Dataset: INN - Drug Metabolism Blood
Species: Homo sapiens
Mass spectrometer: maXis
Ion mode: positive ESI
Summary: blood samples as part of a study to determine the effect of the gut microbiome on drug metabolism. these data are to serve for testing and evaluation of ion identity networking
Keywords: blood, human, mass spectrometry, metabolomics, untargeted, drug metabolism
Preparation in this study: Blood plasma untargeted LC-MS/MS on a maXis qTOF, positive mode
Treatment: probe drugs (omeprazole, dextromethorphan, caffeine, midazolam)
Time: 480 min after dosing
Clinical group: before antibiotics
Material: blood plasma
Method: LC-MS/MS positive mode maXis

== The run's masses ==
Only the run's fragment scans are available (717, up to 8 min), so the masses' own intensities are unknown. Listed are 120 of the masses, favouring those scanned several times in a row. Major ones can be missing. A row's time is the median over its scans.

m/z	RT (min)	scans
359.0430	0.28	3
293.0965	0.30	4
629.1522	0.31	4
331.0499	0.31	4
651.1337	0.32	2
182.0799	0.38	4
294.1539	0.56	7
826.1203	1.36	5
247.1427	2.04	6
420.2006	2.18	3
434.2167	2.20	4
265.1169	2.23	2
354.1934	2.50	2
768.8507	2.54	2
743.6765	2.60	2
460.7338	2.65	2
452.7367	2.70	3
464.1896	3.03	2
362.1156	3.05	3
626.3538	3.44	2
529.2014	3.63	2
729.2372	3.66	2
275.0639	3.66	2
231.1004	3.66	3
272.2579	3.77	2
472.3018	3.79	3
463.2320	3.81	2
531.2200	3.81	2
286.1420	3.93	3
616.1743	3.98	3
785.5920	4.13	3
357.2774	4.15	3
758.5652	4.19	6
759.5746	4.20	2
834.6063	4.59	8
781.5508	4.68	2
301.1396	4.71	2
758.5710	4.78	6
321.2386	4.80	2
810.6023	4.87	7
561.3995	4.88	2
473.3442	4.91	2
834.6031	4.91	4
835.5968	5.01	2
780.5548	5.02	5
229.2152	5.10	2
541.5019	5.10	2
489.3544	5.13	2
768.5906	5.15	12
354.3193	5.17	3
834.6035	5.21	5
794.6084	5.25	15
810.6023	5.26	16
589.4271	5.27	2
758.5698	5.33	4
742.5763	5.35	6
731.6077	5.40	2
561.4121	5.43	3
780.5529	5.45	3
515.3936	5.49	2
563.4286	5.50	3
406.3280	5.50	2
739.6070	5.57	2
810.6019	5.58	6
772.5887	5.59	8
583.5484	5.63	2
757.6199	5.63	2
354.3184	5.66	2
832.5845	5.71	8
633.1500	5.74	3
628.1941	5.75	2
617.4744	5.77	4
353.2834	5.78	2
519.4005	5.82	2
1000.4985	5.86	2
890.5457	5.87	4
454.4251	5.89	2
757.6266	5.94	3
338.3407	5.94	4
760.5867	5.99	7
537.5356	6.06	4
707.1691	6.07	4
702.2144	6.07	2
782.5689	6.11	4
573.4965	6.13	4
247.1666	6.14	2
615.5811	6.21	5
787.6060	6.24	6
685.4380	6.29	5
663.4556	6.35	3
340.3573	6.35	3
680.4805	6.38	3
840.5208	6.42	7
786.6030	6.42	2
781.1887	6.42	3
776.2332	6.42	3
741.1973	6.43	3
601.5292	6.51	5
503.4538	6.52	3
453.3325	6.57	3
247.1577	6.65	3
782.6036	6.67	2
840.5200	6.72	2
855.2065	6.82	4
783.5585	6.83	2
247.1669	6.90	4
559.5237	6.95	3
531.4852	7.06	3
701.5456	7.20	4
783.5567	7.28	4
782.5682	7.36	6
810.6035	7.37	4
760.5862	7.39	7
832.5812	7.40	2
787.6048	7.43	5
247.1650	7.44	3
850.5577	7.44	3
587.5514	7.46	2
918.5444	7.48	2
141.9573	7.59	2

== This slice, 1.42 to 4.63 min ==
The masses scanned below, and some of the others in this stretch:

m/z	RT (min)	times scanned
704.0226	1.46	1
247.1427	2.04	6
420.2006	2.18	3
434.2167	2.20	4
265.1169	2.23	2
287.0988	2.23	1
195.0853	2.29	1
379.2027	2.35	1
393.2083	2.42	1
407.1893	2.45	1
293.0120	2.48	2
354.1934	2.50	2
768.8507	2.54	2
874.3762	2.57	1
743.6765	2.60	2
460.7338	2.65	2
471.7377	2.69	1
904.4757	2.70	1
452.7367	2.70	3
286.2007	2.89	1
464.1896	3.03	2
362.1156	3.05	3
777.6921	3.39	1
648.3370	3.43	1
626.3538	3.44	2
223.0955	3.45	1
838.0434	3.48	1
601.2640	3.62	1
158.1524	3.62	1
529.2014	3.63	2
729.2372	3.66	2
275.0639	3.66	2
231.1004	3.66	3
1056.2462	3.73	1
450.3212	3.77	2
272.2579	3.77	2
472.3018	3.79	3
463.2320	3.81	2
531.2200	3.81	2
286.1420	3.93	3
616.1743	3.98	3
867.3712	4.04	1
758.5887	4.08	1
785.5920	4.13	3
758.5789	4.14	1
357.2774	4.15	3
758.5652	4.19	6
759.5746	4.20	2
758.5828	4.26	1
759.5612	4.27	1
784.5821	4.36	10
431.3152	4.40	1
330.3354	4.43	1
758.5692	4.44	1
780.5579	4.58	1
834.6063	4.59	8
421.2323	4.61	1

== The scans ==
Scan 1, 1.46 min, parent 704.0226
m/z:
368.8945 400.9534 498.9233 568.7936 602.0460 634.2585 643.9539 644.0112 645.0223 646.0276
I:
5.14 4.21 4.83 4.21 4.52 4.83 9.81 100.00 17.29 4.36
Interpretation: Formula C21H23BrFN3O18 ([M+H]+), rings plus double bonds: 11. No structure assigned.
Peak formulas, by exact mass:
643.9539: C19H16BrFNO18+ (C2H8N2 lost)
644.0112: C20H23BrNO18+ (CHFN2 lost)
645.0223: C20H23BrFN2O16+ (CHNO2 lost)

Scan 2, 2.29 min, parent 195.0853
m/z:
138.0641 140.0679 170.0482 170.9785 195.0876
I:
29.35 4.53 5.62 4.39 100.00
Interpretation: Ion formula probably C6H12N4NaO2+.
Peak formulas, by exact mass:
138.0641: C4H9N3NaO+ (C2H3NO lost)

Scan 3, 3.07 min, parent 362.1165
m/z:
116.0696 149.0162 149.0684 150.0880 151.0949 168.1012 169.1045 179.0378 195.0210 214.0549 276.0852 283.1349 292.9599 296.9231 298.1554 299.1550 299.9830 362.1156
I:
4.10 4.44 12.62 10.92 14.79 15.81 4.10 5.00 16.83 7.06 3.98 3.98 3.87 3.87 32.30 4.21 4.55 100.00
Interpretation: Likely Omeprazole sulfone, COc1ccc2nc(S(=O)(=O)Cc3ncc(C)c(OC)c3C)[nH]c2c1 (C17H19N3O4S, [M+H]+). Class: Benzimidazoles.
Ranked candidates for C17H19N3O4S [M+H]+:
Omeprazole sulfone, COc1ccc2nc(S(=O)(=O)Cc3ncc(C)c(OC)c3C)[nH]c2c1 (0.88)
none of these (0.12)
Peak formulas, by exact mass:
116.0696: C5H10NO2+
149.0162: C7H5N2S+
150.0880: C4H12N3O3+
168.1012: C9H14NO2+
179.0378: C6H11O4S+
214.0549: C9H12NO3S+ (*S(=O)(=O)Cc1ncc(C)c(OC)c1C)
298.1554: C17H20N3O2+ (O2S lost)
362.1156: C17H20N3O4S+ (precursor)

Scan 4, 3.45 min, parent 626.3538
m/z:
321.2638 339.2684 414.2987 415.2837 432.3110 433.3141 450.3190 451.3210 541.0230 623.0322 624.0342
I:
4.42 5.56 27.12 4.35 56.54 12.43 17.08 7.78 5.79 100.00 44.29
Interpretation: Likely formula C32H51NO11 ([M+H]+, ion C32H52NO11+). Much of the strong signal is not assigned to this ion.

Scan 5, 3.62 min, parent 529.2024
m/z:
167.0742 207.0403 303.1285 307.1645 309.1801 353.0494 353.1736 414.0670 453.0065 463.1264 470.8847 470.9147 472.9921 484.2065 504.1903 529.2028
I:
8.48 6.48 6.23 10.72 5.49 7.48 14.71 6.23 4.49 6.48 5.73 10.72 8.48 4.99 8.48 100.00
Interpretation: Ion formula probably C26H34NaO10+. This scan alone may not settle the call.

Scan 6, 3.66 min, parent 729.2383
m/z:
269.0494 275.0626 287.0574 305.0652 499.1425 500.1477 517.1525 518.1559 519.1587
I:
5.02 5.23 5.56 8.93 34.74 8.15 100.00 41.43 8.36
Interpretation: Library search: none. Tentative formulas, best first: C34H42NaO16+, score 0.10.

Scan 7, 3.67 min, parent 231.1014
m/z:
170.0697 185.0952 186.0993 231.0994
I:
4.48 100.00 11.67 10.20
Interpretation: Likely formula C14H14O3 ([M+H]+, ion C14H15O3+). This scan alone may not settle the call.
Peak formulas, by exact mass:
185.0952: C13H13O+ (CH2O2 lost)
231.0994: C14H15O3+ (precursor)

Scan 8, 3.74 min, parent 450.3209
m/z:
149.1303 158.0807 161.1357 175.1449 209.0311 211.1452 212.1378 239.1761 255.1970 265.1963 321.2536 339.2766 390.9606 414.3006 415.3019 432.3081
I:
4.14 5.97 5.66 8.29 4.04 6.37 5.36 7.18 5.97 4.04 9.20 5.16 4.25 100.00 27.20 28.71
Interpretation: Likely formula C26H43NO5 ([M+H]+, ion C26H44NO5+). Class: Steroids and steroid derivatives.
Peak formulas, by exact mass:
158.0807: C7H12NO3+
255.1970: C15H27O3+
414.3006: C26H40NO3+ (2 H2O lost)
432.3081: C26H42NO4+ (H2O lost)

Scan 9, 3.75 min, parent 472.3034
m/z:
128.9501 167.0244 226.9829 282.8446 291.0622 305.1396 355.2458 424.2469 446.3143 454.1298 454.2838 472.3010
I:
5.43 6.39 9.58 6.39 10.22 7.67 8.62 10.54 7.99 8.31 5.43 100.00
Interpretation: Elutes with scan 8, and together they fit one molecule, C26H43NO5, as [M+H]+ there and [M+Na]+ here. So this ion is probably C26H43NNaO5+.

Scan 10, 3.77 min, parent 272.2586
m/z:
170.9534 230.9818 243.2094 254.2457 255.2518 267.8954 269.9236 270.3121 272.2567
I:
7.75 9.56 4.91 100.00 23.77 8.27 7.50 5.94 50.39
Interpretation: Ion formula probably C16H34NO2+.
Ranked candidates for C16H33NO2 [M+H]+:
3-dehydrohexadecasphinganine, CCCCCCCCCCCCCC(=O)C(N)CO (0.17)
none of these (0.83)
Peak formulas, by exact mass:
254.2457: C16H32NO+ (H2O lost)
272.2567: C16H34NO2+ (precursor)

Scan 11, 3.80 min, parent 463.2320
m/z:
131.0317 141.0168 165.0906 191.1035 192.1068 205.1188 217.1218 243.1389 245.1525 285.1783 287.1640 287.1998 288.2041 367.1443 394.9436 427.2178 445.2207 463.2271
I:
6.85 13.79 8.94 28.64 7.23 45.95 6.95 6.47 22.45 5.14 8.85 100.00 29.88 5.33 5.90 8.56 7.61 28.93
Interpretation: Ion formula probably C25H35O8+. This scan alone may not settle the call.
Peak formulas, by exact mass:
141.0168: C6H5O4+
165.0906: C10H13O2+
217.1218: C14H17O2+
243.1389: C16H19O2+
245.1525: C16H21O2+
287.1640: C18H23O3+
287.1998: C19H27O2+
445.2207: C25H33O7+ (H2O lost)

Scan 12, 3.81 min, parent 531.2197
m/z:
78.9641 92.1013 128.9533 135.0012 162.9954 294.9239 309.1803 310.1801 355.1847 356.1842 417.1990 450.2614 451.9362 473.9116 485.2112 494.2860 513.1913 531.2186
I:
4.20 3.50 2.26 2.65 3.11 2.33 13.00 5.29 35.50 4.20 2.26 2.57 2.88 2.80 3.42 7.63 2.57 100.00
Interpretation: Composition C26H36NaO10+; not identified further. This scan alone may not settle the call.
Peak formulas, by exact mass:
309.1803: C19H26NaO2+
355.1847: C20H28NaO4+
485.2112: C25H34NaO8+ (CH2O2 lost)
531.2186: C26H36NaO10+ (precursor)

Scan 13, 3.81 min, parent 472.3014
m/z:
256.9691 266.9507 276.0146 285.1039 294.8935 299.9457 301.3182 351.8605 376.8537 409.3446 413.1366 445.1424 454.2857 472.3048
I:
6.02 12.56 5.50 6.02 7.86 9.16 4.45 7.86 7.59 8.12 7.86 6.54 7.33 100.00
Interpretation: Appears at about the same time as scan 8, and the two masses fit one molecule, C26H43NO5, as [M+H]+ there and [M+Na]+ here. That would make the ion C26H43NNaO5+.

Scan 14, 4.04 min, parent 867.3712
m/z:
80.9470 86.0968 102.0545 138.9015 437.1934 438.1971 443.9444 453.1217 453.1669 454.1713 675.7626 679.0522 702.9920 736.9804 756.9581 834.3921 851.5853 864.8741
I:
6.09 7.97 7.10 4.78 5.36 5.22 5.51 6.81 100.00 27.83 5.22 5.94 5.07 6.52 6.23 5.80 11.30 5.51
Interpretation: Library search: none. Formula: undetermined. Low-mass fragments fit 102.0545 C4H8NO2+, 86.0968 C5H12N+.

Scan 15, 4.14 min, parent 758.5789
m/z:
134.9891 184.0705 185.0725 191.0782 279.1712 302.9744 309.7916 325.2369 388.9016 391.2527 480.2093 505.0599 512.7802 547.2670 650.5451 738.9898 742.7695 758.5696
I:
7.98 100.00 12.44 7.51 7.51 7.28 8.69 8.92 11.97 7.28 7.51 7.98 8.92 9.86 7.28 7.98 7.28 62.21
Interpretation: Ion formula probably C42H81NO8P+. This scan alone may not settle the call.

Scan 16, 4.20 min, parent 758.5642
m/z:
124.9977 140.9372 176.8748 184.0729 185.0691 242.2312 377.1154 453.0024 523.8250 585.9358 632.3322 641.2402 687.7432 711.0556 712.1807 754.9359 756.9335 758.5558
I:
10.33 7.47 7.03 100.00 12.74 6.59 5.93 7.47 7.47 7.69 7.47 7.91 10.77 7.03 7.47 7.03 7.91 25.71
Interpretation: A weak lead: PC 34:2, C42H80NO8P, [M+H]+.
Peak formulas, by exact mass:
184.0729: C5H15NO4P+

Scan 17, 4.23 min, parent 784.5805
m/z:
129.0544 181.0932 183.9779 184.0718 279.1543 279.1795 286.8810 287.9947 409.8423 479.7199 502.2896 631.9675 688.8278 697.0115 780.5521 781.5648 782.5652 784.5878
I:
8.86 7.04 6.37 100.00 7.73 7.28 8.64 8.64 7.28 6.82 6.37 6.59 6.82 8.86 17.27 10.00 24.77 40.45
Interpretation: Likely formula C44H82NO8P ([M+H]+, ion C44H83NO8P+).
Peak formulas, by exact mass:
129.0544: C6H9O3+
184.0718: C5H15NO4P+
502.2896: C25H45NO7P+
784.5878: C44H83NO8P+ (precursor)

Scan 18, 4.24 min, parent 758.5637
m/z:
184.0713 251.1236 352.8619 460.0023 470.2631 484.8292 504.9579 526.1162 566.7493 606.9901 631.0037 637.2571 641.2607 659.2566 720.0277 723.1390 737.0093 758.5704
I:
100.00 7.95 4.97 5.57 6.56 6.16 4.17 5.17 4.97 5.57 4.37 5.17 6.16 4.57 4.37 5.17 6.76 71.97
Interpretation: Ion formula probably C42H81NO8P+.
Peak formulas, by exact mass:
184.0713: C5H15NO4P+
758.5704: C42H81NO8P+ (precursor)

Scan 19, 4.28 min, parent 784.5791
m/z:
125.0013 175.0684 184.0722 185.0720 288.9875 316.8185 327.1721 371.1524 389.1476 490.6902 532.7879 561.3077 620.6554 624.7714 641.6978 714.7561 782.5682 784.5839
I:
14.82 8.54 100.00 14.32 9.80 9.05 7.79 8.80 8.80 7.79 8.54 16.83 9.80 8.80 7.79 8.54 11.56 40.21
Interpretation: Ion formula probably C44H83NO8P+.
Peak formulas, by exact mass:
125.0013: C2H6O4P+
184.0722: C5H15NO4P+
784.5839: C44H83NO8P+ (precursor)

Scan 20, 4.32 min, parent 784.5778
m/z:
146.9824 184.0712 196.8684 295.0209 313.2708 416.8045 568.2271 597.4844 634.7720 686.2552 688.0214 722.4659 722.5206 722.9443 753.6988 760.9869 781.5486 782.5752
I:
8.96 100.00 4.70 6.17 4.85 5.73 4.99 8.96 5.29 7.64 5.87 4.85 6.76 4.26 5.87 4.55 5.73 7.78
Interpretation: A weak lead: PC 36:3, C44H82NO8P, [M+H]+.
Peak formulas, by exact mass:
146.9824: C4H4O4P+
184.0712: C5H15NO4P+
313.2708: C19H37O3+
597.4844: C32H70O7P+

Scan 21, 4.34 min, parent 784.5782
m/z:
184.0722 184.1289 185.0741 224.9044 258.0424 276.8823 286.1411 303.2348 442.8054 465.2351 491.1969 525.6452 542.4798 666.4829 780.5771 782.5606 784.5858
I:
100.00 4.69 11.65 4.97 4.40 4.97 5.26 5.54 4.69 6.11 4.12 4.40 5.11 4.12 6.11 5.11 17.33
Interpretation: Ion formula probably C44H83NO8P+.
Peak formulas, by exact mass:
184.0722: C5H15NO4P+
303.2348: C20H31O2+
666.4829: C38H69NO6P+
784.5858: C44H83NO8P+ (precursor)

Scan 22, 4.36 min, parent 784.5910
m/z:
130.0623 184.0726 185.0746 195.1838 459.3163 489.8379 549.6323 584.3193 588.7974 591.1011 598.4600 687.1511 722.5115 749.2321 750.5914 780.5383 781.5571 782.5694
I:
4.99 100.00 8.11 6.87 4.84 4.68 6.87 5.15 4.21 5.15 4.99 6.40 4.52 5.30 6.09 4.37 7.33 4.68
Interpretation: Likely formula C44H82NO8P ([M+H]+, ion C44H83NO8P+).
Peak formulas, by exact mass:
184.0726: C5H15NO4P+
598.4600: C34H65NO5P+
722.5115: C41H73NO7P+

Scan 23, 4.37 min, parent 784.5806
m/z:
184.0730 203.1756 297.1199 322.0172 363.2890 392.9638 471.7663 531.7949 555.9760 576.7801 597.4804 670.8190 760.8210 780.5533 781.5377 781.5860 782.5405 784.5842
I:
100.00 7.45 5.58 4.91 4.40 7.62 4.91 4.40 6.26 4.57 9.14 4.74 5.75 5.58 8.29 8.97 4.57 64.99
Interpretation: Likely formula C44H82NO8P ([M+H]+, ion C44H83NO8P+).
Peak formulas, by exact mass:
184.0730: C5H15NO4P+
363.2890: C23H39O3+
597.4804: C32H70O7P+
784.5842: C44H83NO8P+ (precursor)

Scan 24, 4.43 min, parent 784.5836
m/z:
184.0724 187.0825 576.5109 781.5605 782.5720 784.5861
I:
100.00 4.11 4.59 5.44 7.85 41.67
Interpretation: Likely formula C44H82NO8P ([M+H]+, ion C44H83NO8P+).
Peak formulas, by exact mass:
184.0724: C5H15NO4P+
576.5109: C33H71NO4P+
784.5861: C44H83NO8P+ (precursor)

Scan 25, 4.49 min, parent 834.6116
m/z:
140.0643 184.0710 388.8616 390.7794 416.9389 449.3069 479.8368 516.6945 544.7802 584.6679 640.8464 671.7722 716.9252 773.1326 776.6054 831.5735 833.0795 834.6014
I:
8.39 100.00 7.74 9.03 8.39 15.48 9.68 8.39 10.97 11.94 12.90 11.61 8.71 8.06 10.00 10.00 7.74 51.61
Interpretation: Ion formula probably C48H85NO8P+. This scan alone may not settle the call.

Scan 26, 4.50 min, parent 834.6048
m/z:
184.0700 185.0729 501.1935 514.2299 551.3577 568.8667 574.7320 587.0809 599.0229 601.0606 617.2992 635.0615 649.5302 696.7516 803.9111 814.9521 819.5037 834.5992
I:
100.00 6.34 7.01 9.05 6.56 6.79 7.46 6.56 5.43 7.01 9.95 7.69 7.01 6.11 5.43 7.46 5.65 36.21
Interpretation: Ion formula probably C48H85NO8P+.

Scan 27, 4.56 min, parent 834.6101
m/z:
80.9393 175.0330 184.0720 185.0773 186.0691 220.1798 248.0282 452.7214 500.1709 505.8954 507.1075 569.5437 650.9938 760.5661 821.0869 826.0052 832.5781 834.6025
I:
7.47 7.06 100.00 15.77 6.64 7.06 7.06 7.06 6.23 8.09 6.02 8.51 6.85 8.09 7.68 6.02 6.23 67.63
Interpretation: Probably PC 40:6, C48H84NO8P, as [M+H]+. This scan alone may not settle the call.
Peak formulas, by exact mass:
184.0720: C5H15NO4P+
834.6025: C48H85NO8P+ (precursor)

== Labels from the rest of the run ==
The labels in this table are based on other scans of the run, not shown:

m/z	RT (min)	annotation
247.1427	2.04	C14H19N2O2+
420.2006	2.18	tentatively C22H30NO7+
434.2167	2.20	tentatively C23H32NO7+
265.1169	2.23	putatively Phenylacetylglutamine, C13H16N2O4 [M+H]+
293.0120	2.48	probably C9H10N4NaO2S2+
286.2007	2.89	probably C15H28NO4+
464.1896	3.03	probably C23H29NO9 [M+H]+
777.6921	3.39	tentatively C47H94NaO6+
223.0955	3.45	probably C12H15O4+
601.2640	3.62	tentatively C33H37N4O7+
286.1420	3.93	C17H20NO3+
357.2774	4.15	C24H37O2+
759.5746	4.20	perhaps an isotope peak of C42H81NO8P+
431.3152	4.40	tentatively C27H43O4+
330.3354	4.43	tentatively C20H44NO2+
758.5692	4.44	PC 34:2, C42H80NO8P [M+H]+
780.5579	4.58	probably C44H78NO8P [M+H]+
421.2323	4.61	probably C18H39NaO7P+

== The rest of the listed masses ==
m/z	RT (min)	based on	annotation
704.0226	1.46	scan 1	probably C21H23BrFN3O18 [M+H]+
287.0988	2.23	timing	probably [M+Na]+ of the molecule that gives 265.1169 (putatively Phenylacetylglutamine)
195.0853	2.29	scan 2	tentatively C6H12N4NaO2+
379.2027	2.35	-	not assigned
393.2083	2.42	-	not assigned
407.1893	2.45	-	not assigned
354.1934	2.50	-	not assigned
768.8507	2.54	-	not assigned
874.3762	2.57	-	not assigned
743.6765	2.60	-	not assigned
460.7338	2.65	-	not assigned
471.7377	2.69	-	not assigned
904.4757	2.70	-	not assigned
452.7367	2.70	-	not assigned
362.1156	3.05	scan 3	likely Omeprazole sulfone, C17H19N3O4S [M+H]+
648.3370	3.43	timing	probably [M+Na]+ of the molecule that gives 626.3538 (C32H51NO11)
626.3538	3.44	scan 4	probably C32H51NO11 [M+H]+ (the spectrum may be mixed)
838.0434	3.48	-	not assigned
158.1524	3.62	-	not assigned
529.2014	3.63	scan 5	tentatively C26H34NaO10+
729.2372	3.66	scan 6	not assigned
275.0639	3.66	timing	probably [M+2Na-H]+ of the molecule that gives 231.1004 (C14H14O3)
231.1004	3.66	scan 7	probably C14H14O3 [M+H]+
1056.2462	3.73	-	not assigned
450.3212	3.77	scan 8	probably C26H43NO5 [M+H]+
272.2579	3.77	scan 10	tentatively C16H34NO2+
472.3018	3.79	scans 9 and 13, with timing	probably [M+Na]+ of the molecule that gives 450.3212 (C26H43NO5)
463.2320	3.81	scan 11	tentatively C25H35O8+
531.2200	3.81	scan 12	probably C26H36NaO10+
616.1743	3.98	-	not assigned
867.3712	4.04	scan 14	not assigned
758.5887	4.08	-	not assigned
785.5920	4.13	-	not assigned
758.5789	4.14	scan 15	tentatively C42H81NO8P+
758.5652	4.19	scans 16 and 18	tentatively PC 34:2, C42H80NO8P [M+H]+
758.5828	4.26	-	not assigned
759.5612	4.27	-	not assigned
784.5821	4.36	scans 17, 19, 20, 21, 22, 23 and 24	tentatively PC 36:3, C44H82NO8P [M+H]+
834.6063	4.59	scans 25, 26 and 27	likely PC 40:6, C48H84NO8P [M+H]+

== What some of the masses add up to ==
- At 2.23 min, 2 masses probably come from one molecule, putatively Phenylacetylglutamine (C13H16N2O4): 265.1169 [M+H]+ and 287.0988 [M+Na]+.
- At 3.44 min, 2 masses probably come from one molecule, C32H51NO11: 626.3538 [M+H]+ and 648.3370 [M+Na]+.
- At 3.66 min, 2 masses probably come from one molecule, C14H14O3: 231.1004 [M+H]+ and 275.0639 [M+2Na-H]+.
- At 3.77 min, 2 masses probably come from one molecule, C26H43NO5: 450.3212 [M+H]+ and 472.3018 [M+Na]+.